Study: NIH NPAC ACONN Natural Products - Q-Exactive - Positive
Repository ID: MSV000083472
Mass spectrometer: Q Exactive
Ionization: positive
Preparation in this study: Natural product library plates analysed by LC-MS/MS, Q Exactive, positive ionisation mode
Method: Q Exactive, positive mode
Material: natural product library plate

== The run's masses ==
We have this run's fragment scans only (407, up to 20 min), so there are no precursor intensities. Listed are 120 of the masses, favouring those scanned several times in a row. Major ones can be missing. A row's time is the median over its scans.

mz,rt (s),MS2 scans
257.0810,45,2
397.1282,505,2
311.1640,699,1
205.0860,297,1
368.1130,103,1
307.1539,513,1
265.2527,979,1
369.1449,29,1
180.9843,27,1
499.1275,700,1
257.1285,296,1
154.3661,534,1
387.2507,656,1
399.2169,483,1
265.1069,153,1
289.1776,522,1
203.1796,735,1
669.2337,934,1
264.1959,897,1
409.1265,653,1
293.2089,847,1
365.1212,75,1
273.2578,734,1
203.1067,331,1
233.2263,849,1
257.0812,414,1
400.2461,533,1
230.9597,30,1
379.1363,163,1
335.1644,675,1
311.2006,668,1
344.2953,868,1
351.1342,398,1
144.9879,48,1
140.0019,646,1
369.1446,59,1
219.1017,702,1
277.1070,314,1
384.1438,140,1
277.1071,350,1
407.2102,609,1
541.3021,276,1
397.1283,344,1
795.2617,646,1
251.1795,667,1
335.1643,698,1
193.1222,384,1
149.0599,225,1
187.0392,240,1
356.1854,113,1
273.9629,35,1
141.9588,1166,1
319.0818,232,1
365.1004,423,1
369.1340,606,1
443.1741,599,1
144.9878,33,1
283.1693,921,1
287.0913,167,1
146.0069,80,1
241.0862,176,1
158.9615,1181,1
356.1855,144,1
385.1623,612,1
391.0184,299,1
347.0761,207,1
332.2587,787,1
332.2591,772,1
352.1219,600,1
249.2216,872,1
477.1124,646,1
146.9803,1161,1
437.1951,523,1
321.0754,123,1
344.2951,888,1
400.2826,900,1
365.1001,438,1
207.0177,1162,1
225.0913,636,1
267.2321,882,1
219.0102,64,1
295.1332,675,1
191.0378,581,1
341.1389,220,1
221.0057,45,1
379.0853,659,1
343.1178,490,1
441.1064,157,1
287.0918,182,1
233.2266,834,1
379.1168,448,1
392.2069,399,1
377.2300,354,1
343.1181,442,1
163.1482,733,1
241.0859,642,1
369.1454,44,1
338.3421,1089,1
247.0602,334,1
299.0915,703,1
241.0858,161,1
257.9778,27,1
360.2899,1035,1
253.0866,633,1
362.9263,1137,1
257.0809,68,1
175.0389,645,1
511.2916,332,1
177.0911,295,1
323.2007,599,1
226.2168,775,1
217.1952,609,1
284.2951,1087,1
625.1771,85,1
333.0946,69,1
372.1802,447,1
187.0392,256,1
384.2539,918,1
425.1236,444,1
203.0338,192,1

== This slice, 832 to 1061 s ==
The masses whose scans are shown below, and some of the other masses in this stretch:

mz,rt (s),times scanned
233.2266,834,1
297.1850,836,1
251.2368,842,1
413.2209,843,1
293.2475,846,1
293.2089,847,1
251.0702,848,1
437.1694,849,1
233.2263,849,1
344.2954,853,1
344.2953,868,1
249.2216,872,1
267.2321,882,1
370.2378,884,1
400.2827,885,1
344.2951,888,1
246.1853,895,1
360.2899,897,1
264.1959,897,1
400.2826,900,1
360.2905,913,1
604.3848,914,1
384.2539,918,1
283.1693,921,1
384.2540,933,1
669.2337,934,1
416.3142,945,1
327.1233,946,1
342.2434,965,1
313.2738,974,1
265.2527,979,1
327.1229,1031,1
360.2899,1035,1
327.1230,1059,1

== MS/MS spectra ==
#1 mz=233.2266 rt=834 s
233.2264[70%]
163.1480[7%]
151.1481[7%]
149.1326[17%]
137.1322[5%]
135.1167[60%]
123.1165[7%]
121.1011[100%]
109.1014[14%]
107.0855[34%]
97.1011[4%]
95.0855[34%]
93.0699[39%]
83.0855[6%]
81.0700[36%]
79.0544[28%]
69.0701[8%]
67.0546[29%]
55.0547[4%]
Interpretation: Ion formula C17H29+; adduct and structure open.
Peak assignments:
  233.2264 precursor
  163.1480 C12H19+ (loss of C5H10)
  151.1481 C11H19+ (loss of C6H10)
  149.1326 C11H17+ (loss of C6H12)
  137.1322 C10H17+ (loss of C7H12)
  135.1167 C10H15+ (loss of C7H14)
  123.1165 C9H15+
  121.1011 C9H13+
  109.1014 C8H13+
  107.0855 C8H11+
  97.1011 C7H13+
  95.0855 C7H11+
  93.0699 C7H9+
  83.0855 C6H11+
  81.0700 C6H9+
  79.0544 C6H7+
  69.0701 C5H9+
  67.0546 C5H7+
  55.0547 C4H7+

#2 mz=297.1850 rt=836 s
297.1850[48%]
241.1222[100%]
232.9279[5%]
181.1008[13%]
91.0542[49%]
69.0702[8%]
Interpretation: Tentatively 3-methoxy-5-(2-phenylethyl)-2-prenylphenol, COc1cc(CCc2ccccc2)cc(O)c1CC=C(C)C (C20H24O2, [M+H]+).
Peak assignments:
  297.1850 precursor
  241.1222 C16H17O2+ (loss of C4H8)
  181.1008 C14H13+
  91.0542 C7H7+
  69.0702 C5H9+
Ranked candidates for C20H24O2 [M+H]+:
  3-methoxy-5-(2-phenylethyl)-2-prenylphenol, COc1cc(CCc2ccccc2)cc(O)c1CC=C(C)C: 60%
  COc1cc(CCc2ccccc2)c2c(c1)OC(C)(C)CC2: 3%
  other: 37%

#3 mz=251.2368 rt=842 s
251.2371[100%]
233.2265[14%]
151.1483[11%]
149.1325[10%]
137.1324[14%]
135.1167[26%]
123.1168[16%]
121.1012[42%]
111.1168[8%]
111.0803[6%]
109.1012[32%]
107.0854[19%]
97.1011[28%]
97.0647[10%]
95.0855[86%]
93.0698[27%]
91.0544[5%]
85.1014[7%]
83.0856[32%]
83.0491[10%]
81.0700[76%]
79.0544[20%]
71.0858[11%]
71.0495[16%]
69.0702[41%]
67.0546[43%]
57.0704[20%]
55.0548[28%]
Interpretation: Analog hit: FA 18:1 | [M+H-H2O]+ | delta -14.0157 | -CH2. (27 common, 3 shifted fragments) That gives C17H31O+.
Peak assignments:
  251.2371 precursor
  233.2265 C17H29+ (loss of H2O)
  151.1483 C11H19+
  149.1325 C11H17+
  137.1324 C10H17+
  135.1167 C10H15+
  123.1168 C9H15+
  121.1012 C9H13+
  111.1168 C8H15+
  111.0803 C7H11O+
  109.1012 C8H13+
  107.0854 C8H11+
  97.1011 C7H13+
  97.0647 C6H9O+
  95.0855 C7H11+
  93.0698 C7H9+
  91.0544 C7H7+
  85.1014 C6H13+
  83.0856 C6H11+
  83.0491 C5H7O+
  81.0700 C6H9+
  79.0544 C6H7+
  71.0858 C5H11+
  71.0495 C4H7O+
  69.0702 C5H9+
  67.0546 C5H7+
  57.0704 C4H9+
  55.0548 C4H7+

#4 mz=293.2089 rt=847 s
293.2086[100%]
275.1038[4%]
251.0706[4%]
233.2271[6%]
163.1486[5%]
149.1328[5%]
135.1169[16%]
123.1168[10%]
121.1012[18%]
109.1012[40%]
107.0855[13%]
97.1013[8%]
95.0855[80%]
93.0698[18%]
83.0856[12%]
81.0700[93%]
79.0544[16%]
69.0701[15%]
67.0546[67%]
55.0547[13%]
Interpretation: By mass alone: 123.1168 C9H15+, 109.1012 C8H13+, 97.1013 C7H13+, 95.0855 C7H11+, 93.0698 C7H9+, 83.0856 C6H11+, 81.0700 C6H9+, 79.0544 C6H7+, 69.0701 C5H9+, 67.0546 C5H7+, 55.0547 C4H7+. Ranked ion formulas (unconfirmed): C16H30NaO3+, score 0.09. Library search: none.

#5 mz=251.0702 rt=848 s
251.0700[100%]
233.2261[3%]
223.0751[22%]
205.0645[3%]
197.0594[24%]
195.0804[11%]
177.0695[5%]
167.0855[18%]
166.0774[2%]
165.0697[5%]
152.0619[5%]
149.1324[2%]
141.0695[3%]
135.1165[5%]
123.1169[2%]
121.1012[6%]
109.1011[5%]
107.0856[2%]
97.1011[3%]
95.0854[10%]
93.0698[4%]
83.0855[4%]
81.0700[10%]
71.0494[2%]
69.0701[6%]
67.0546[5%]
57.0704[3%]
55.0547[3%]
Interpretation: Best ion formula, uncertain: C16H11O3+.
Peak assignments:
  251.0700 precursor
  223.0751 C15H11O2+ (loss of CO)
  205.0645 C15H9O+ (loss of CH2O2)
  197.0594 C13H9O2+ (loss of C3H2O)
  195.0804 C14H11O+ (loss of C2O2)
  177.0695 C14H9+ (loss of C2H2O3)
  167.0855 C13H11+ (loss of C3O3)
  165.0697 C13H9+ (loss of C3H2O3)
  152.0619 C12H8+•

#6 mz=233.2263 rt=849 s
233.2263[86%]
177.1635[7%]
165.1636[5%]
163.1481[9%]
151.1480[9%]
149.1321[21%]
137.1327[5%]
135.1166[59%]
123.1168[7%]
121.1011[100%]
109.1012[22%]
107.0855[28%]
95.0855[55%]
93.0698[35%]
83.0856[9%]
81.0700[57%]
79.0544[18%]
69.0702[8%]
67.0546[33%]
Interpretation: Ion formula C17H29+; adduct and structure open.
Peak assignments:
  233.2263 precursor
  177.1635 C13H21+ (loss of C4H8)
  165.1636 C12H21+ (loss of C5H8)
  163.1481 C12H19+ (loss of C5H10)
  151.1480 C11H19+ (loss of C6H10)
  149.1321 C11H17+ (loss of C6H12)
  137.1327 C10H17+ (loss of C7H12)
  135.1166 C10H15+ (loss of C7H14)
  123.1168 C9H15+
  121.1011 C9H13+
  109.1012 C8H13+
  107.0855 C8H11+
  95.0855 C7H11+
  93.0698 C7H9+
  83.0856 C6H11+
  81.0700 C6H9+
  79.0544 C6H7+
  69.0702 C5H9+
  67.0546 C5H7+

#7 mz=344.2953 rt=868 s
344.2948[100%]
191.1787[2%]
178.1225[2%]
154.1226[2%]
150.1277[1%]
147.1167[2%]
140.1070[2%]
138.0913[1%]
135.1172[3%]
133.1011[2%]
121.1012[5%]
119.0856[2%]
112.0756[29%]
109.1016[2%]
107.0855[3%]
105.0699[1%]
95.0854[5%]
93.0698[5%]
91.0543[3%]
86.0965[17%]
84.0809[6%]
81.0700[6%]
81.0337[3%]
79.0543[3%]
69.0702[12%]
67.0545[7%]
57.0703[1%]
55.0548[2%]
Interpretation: A weak lead: FA 18:4 amide of piperidine, C23H37NO, [M+H]+.
Peak assignments:
  344.2948 precursor
  191.1787 C14H23+
  178.1225 C11H16NO+
  154.1226 C9H16NO+
  150.1277 C10H16N+
  147.1167 C11H15+
  140.1070 C8H14NO+
  138.0913 C8H12NO+
  135.1172 C10H15+
  133.1011 C10H13+
  121.1012 C9H13+
  119.0856 C9H11+
  112.0756 C6H10NO+
  109.1016 C8H13+
  107.0855 C8H11+
  105.0699 C8H9+
  95.0854 C7H11+
  93.0698 C7H9+
  91.0543 C7H7+
  86.0965 C5H12N+
  84.0809 C5H10N+
  81.0700 C6H9+
  81.0337 C5H5O+
  79.0543 C6H7+
  69.0702 C5H9+
  67.0545 C5H7+
  57.0703 C4H9+
  55.0548 C4H7+

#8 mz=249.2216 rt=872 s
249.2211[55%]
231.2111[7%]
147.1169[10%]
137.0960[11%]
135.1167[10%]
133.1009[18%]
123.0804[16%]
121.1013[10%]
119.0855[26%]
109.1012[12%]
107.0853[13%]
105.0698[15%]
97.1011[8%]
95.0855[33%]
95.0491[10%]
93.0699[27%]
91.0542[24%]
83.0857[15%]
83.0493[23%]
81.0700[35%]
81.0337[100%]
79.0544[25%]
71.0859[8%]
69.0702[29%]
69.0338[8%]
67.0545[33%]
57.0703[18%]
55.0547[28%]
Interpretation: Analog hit: FA 18:1 | [M+H-H2O]+ | delta -16.0313 | -CH4. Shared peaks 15, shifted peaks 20. That gives C17H29O+. The formula is firmer than the structure.
Peak assignments:
  249.2211 precursor
  231.2111 C17H27+ (loss of H2O)
  147.1169 C11H15+
  137.0960 C9H13O+
  135.1167 C10H15+
  133.1009 C10H13+
  123.0804 C8H11O+
  121.1013 C9H13+
  119.0855 C9H11+
  109.1012 C8H13+
  107.0853 C8H11+
  105.0698 C8H9+
  97.1011 C7H13+
  95.0855 C7H11+
  95.0491 C6H7O+
  93.0699 C7H9+
  91.0542 C7H7+
  83.0857 C6H11+
  83.0493 C5H7O+
  81.0700 C6H9+
  81.0337 C5H5O+
  79.0544 C6H7+
  71.0859 C5H11+
  69.0702 C5H9+
  69.0338 C4H5O+
  67.0545 C5H7+
  57.0703 C4H9+
  55.0547 C4H7+

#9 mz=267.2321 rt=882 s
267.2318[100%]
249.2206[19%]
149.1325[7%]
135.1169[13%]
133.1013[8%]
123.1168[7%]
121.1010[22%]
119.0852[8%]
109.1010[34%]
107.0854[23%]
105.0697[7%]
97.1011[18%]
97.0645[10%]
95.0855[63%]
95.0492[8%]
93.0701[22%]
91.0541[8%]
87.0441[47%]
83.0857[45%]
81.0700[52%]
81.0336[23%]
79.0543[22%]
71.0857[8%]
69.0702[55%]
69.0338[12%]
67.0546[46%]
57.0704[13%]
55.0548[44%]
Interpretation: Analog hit: FA 18:1 | [M+H-H2O]+ | delta +1.9793 | +O -CH2. (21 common, 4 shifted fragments) That gives C17H31O2+. The link is tentative.
Peak assignments:
  267.2318 precursor
  249.2206 C17H29O+ (loss of H2O)
  149.1325 C11H17+
  135.1169 C10H15+
  123.1168 C9H15+
  121.1010 C9H13+
  109.1010 C8H13+
  107.0854 C8H11+
  97.1011 C7H13+
  97.0645 C6H9O+
  95.0855 C7H11+
  95.0492 C6H7O+
  93.0701 C7H9+
  91.0541 C7H7+
  87.0441 C4H7O2+
  83.0857 C6H11+
  81.0700 C6H9+
  81.0336 C5H5O+
  79.0543 C6H7+
  71.0857 C5H11+
  69.0702 C5H9+
  69.0338 C4H5O+
  67.0546 C5H7+
  57.0704 C4H9+
  55.0548 C4H7+

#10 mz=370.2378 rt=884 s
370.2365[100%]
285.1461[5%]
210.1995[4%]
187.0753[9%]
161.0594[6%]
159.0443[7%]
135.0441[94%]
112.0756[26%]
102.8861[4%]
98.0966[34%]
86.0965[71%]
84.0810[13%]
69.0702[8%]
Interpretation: Ion C23H32NO3+, likely [M+H]+ of C23H31NO3; structure open.
Peak assignments:
  370.2365 precursor
  187.0753 C12H11O2+
  161.0594 C10H9O2+
  159.0443 C10H7O2+
  135.0441 C8H7O2+
  112.0756 C6H10NO+
  98.0966 C6H12N+
  86.0965 C5H12N+
  84.0810 C5H10N+
  69.0702 C5H9+
Ranked candidates for C23H31NO3 [M+H]+:
  O=C(C=CCCCCCCC=Cc1ccc2c(c1)OCO2)N1CCCCC1: 47%
  other: 53%

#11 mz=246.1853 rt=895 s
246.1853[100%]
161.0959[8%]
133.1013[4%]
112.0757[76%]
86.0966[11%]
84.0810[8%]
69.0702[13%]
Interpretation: Ion formula C16H24NO+; adduct and structure open.
Peak assignments:
  246.1853 precursor
  161.0959 C11H13O+ (loss of C5H11N)
  133.1013 C10H13+
  112.0757 C6H10NO+
  86.0966 C5H12N+
  84.0810 C5H10N+
  69.0702 C5H9+

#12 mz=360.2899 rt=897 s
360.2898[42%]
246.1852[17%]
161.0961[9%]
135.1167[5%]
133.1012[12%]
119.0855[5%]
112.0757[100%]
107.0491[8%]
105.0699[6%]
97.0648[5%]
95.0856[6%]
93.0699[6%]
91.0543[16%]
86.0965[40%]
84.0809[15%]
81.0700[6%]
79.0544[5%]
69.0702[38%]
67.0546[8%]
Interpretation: Ion formula C23H38NO2+; adduct and structure open.
Peak assignments:
  360.2898 precursor
  246.1852 C16H24NO+
  161.0961 C11H13O+
  135.1167 C10H15+
  133.1012 C10H13+
  119.0855 C9H11+
  112.0757 C6H10NO+
  107.0491 C7H7O+
  105.0699 C8H9+
  97.0648 C6H9O+
  95.0856 C7H11+
  93.0699 C7H9+
  91.0543 C7H7+
  86.0965 C5H12N+
  84.0809 C5H10N+
  81.0700 C6H9+
  79.0544 C6H7+
  69.0702 C5H9+
  67.0546 C5H7+

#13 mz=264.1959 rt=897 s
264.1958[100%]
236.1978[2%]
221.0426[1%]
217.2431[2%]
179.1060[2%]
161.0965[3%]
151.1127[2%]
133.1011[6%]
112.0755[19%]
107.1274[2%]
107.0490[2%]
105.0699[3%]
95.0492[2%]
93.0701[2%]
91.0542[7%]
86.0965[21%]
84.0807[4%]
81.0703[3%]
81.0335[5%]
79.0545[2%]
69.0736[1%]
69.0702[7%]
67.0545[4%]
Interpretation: A weak lead: FA 11:3;O amide of piperidine, C16H25NO2, [M+H]+.
Peak assignments:
  264.1958 precursor
  179.1060 C11H15O2+ (loss of C5H11N)
  161.0965 C11H13O+
  151.1127 C10H15O+
  133.1011 C10H13+
  112.0755 C6H10NO+
  107.0490 C7H7O+
  105.0699 C8H9+
  95.0492 C6H7O+
  93.0701 C7H9+
  91.0542 C7H7+
  86.0965 C5H12N+
  84.0807 C5H10N+
  81.0703 C6H9+
  81.0335 C5H5O+
  79.0545 C6H7+
  69.0702 C5H9+
  67.0545 C5H7+

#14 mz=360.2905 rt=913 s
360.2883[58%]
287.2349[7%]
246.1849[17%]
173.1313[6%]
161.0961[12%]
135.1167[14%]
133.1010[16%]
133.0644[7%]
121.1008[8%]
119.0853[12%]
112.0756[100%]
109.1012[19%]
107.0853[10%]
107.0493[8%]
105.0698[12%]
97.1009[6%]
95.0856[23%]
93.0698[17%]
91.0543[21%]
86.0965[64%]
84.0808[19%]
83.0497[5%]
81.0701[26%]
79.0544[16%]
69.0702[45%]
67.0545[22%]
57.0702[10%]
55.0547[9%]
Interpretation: Ion formula C23H38NO2+; adduct and structure open.
Peak assignments:
  360.2883 precursor
  246.1849 C16H24NO+
  161.0961 C11H13O+
  135.1167 C10H15+
  133.1010 C10H13+
  133.0644 C9H9O+
  121.1008 C9H13+
  119.0853 C9H11+
  112.0756 C6H10NO+
  109.1012 C8H13+
  107.0853 C8H11+
  107.0493 C7H7O+
  105.0698 C8H9+
  97.1009 C7H13+
  95.0856 C7H11+
  93.0698 C7H9+
  91.0543 C7H7+
  86.0965 C5H12N+
  84.0808 C5H10N+
  83.0497 C5H7O+
  81.0701 C6H9+
  79.0544 C6H7+
  69.0702 C5H9+
  67.0545 C5H7+
  57.0702 C4H9+
  55.0547 C4H7+

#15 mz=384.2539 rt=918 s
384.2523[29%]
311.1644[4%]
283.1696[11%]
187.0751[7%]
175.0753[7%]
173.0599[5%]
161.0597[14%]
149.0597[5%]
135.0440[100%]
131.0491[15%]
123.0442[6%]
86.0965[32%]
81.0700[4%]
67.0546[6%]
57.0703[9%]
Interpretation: Putatively guineensine (C24H33NO3, [M+H]+): CC(C)CNC(=O)C=CC=CCCCCCCC=Cc1ccc2c(c1)OCO2 Chain isomers are possible.
Peak assignments:
  384.2523 precursor
  311.1644 C20H23O3+ (loss of C4H11N)
  283.1696 C19H23O2+
  187.0751 C12H11O2+
  175.0753 C11H11O2+
  173.0599 C11H9O2+
  161.0597 C10H9O2+
  149.0597 C9H9O2+
  135.0440 C8H7O2+
  131.0491 C9H7O+
  123.0442 C7H7O2+
  86.0965 C5H12N+
  81.0700 C6H9+
  67.0546 C5H7+
  57.0703 C4H9+

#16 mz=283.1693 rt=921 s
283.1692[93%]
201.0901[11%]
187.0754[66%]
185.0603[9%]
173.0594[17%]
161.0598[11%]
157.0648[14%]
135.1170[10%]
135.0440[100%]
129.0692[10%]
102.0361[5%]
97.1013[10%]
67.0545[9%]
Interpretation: Ion formula C19H23O2+; adduct and structure open.
Peak assignments:
  283.1692 precursor
  201.0901 C13H13O2+ (loss of C6H10)
  187.0754 C12H11O2+ (loss of C7H12)
  185.0603 C12H9O2+ (loss of C7H14)
  173.0594 C11H9O2+
  161.0598 C10H9O2+
  157.0648 C11H9O+
  135.1170 C10H15+
  135.0440 C8H7O2+
  129.0692 C10H9+
  97.1013 C7H13+
  67.0545 C5H7+
Ranked candidates for C19H24O3 [M+H-H2O]+:
  CC12CCC3c4cc5c(cc4CCC3C1CCC2O)OCO5: 9%
  CC12CCC3c4ccc(O)c(C=O)c4CCC3C1CCC2O: 5%
  other: 86%

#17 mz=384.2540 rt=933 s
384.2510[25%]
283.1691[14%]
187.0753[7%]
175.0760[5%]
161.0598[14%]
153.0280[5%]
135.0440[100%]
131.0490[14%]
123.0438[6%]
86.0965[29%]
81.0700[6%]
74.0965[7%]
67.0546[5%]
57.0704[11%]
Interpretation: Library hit: guineensine; C24H33NO3; [M+H]+; CC(C)CNC(=O)C=CC=CCCCCCCC=Cc1ccc2c(c1)OCO2. The spectrum does not place double bonds or branches.
Peak assignments:
  384.2510 precursor
  283.1691 C19H23O2+
  187.0753 C12H11O2+
  175.0760 C11H11O2+
  161.0598 C10H9O2+
  135.0440 C8H7O2+
  131.0490 C9H7O+
  123.0438 C7H7O2+
  86.0965 C5H12N+
  67.0546 C5H7+
  57.0704 C4H9+

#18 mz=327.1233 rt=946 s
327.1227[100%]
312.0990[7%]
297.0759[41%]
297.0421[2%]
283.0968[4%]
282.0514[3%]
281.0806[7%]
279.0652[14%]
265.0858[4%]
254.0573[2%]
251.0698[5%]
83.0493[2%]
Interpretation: Ion formula C19H19O5+; adduct and structure open.
Peak assignments:
  327.1227 precursor
  312.0990 C18H16O5+•
  297.0759 C17H13O5+ (loss of C2H6)
  283.0968 C17H15O4+ (loss of C2H4O)
  281.0806 C17H13O4+ (loss of C2H6O)
  279.0652 C17H11O4+
  265.0858 C17H13O3+ (loss of C2H6O2)
  251.0698 C16H11O3+ (loss of C3H8O2)
  83.0493 C5H7O+

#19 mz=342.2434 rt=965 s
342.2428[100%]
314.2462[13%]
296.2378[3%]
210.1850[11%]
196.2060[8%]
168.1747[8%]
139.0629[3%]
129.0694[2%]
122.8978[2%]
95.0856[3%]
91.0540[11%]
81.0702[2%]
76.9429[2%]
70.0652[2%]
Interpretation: Best ion formula, uncertain: C22H32NO2+.
Peak assignments:
  342.2428 precursor
  296.2378 C21H30N+ (loss of CH2O2)
  210.1850 C13H24NO+
  196.2060 C13H26N+
  168.1747 C11H22N+
  139.0629 C7H9NO2+•
  129.0694 C10H9+
  95.0856 C7H11+
  91.0540 C7H7+
  81.0702 C6H9+
  70.0652 C4H8N+

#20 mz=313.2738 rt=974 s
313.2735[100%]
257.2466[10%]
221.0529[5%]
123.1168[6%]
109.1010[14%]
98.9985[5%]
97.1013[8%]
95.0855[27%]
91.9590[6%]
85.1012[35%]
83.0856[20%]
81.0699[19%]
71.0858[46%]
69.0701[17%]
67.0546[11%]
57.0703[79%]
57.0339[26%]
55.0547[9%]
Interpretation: Ion formula C19H37O3+; adduct and structure open. Class: Glycerolipids.
Peak assignments:
  313.2735 precursor
  257.2466 C16H33O2+ (loss of C3H4O)
  123.1168 C9H15+
  109.1010 C8H13+
  97.1013 C7H13+
  95.0855 C7H11+
  85.1012 C6H13+
  83.0856 C6H11+
  81.0699 C6H9+
  71.0858 C5H11+
  69.0701 C5H9+
  67.0546 C5H7+
  57.0703 C4H9+
  57.0339 C3H5O+
  55.0547 C4H7+

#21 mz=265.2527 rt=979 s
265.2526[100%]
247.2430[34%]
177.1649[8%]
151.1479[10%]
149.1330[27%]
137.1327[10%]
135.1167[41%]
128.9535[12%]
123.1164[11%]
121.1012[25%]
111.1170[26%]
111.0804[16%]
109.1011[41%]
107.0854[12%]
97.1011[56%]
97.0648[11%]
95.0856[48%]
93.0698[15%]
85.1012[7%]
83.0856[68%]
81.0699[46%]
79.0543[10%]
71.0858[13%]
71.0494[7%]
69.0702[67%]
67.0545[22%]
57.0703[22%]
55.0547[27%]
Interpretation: Ion formula C18H33O+; adduct and structure open.
Peak assignments:
  265.2526 precursor
  151.1479 C11H19+
  149.1330 C11H17+
  137.1327 C10H17+
  135.1167 C10H15+
  123.1164 C9H15+
  121.1012 C9H13+
  111.1170 C8H15+
  111.0804 C7H11O+
  109.1011 C8H13+
  107.0854 C8H11+
  97.1011 C7H13+
  97.0648 C6H9O+
  95.0856 C7H11+
  93.0698 C7H9+
  85.1012 C6H13+
  83.0856 C6H11+
  81.0699 C6H9+
  79.0543 C6H7+
  71.0858 C5H11+
  71.0494 C4H7O+
  69.0702 C5H9+
  67.0545 C5H7+
  57.0703 C4H9+
  55.0547 C4H7+

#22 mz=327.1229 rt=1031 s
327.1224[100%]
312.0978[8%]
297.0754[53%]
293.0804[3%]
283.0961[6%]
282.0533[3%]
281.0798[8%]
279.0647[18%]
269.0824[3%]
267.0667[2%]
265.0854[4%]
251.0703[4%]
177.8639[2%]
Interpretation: Ion C19H19O5+, likely [M+H]+ of C19H18O5; structure open.
Peak assignments:
  327.1224 precursor
  297.0754 C17H13O5+ (loss of C2H6)
  293.0804 C18H13O4+
  283.0961 C17H15O4+ (loss of C2H4O)
  281.0798 C17H13O4+ (loss of C2H6O)
  279.0647 C17H11O4+
  265.0854 C17H13O3+ (loss of C2H6O2)
  251.0703 C16H11O3+ (loss of C3H8O2)

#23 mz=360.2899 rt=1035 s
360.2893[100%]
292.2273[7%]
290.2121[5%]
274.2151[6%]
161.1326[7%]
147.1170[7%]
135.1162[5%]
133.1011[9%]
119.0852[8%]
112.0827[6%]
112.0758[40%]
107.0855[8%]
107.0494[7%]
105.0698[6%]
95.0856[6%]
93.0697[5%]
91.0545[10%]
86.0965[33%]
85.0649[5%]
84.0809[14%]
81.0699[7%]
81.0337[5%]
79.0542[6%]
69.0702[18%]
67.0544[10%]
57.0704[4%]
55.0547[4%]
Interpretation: Ion formula C23H38NO2+; adduct and structure open.
Peak assignments:
  360.2893 precursor
  292.2273 C18H30NO2+ (loss of C5H8)
  290.2121 C18H28NO2+ (loss of C5H10)
  161.1326 C12H17+
  147.1170 C11H15+
  135.1162 C10H15+
  133.1011 C10H13+
  119.0852 C9H11+
  112.0758 C6H10NO+
  107.0855 C8H11+
  107.0494 C7H7O+
  105.0698 C8H9+
  95.0856 C7H11+
  93.0697 C7H9+
  91.0545 C7H7+
  86.0965 C5H12N+
  85.0649 C5H9O+
  84.0809 C5H10N+
  81.0699 C6H9+
  81.0337 C5H5O+
  79.0542 C6H7+
  69.0702 C5H9+
  67.0544 C5H7+
  57.0704 C4H9+
  55.0547 C4H7+

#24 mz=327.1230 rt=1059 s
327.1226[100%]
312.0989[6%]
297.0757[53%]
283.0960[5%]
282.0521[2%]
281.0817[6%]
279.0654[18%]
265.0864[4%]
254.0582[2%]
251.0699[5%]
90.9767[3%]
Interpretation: Ion formula C19H19O5+; adduct and structure open.
Peak assignments:
  327.1226 precursor
  312.0989 C18H16O5+•
  297.0757 C17H13O5+ (loss of C2H6)
  283.0960 C17H15O4+ (loss of C2H4O)
  281.0817 C17H13O4+ (loss of C2H6O)
  279.0654 C17H11O4+
  265.0864 C17H13O3+ (loss of C2H6O2)
  251.0699 C16H11O3+ (loss of C3H8O2)

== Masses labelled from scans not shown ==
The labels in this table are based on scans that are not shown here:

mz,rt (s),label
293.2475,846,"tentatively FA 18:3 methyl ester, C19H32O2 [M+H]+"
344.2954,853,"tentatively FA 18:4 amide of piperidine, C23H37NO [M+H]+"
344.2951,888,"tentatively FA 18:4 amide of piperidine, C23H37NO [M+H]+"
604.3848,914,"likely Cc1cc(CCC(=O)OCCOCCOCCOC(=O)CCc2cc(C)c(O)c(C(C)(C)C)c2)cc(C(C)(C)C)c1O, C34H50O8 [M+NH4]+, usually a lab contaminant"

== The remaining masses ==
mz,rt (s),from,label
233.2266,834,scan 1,C17H29+
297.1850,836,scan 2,"tentatively 3-methoxy-5-(2-phenylethyl)-2-prenylphenol, C20H24O2 [M+H]+"
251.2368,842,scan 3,C17H31O+
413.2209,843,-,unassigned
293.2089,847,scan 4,unassigned
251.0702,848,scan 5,tentatively C16H11O3+
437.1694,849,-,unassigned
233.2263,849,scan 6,C17H29+
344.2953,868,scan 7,"tentatively FA 18:4 amide of piperidine, C23H37NO [M+H]+"
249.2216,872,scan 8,C17H29O+
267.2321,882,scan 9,C17H31O2+
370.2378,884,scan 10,probably C23H31NO3 [M+H]+
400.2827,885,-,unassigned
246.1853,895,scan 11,C16H24NO+
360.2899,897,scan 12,C23H38NO2+
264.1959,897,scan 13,"tentatively FA 11:3;O amide of piperidine, C16H25NO2 [M+H]+"
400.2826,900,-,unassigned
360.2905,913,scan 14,C23H38NO2+
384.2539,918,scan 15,"putatively guineensine or an isomer, C24H33NO3 [M+H]+"
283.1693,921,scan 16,C19H23O2+
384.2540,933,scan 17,"putatively guineensine or an isomer, C24H33NO3 [M+H]+"
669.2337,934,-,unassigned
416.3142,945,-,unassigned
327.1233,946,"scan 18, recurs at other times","C19H19O5+ (perhaps background, or a peak's tail)"
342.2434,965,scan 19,tentatively C22H32NO2+
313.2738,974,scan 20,C19H37O3+
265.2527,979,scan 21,C18H33O+
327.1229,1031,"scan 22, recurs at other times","probably C19H18O5 [M+H]+ (perhaps background, or a peak's tail)"
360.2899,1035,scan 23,C23H38NO2+
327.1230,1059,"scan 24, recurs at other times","C19H19O5+ (perhaps background, or a peak's tail)"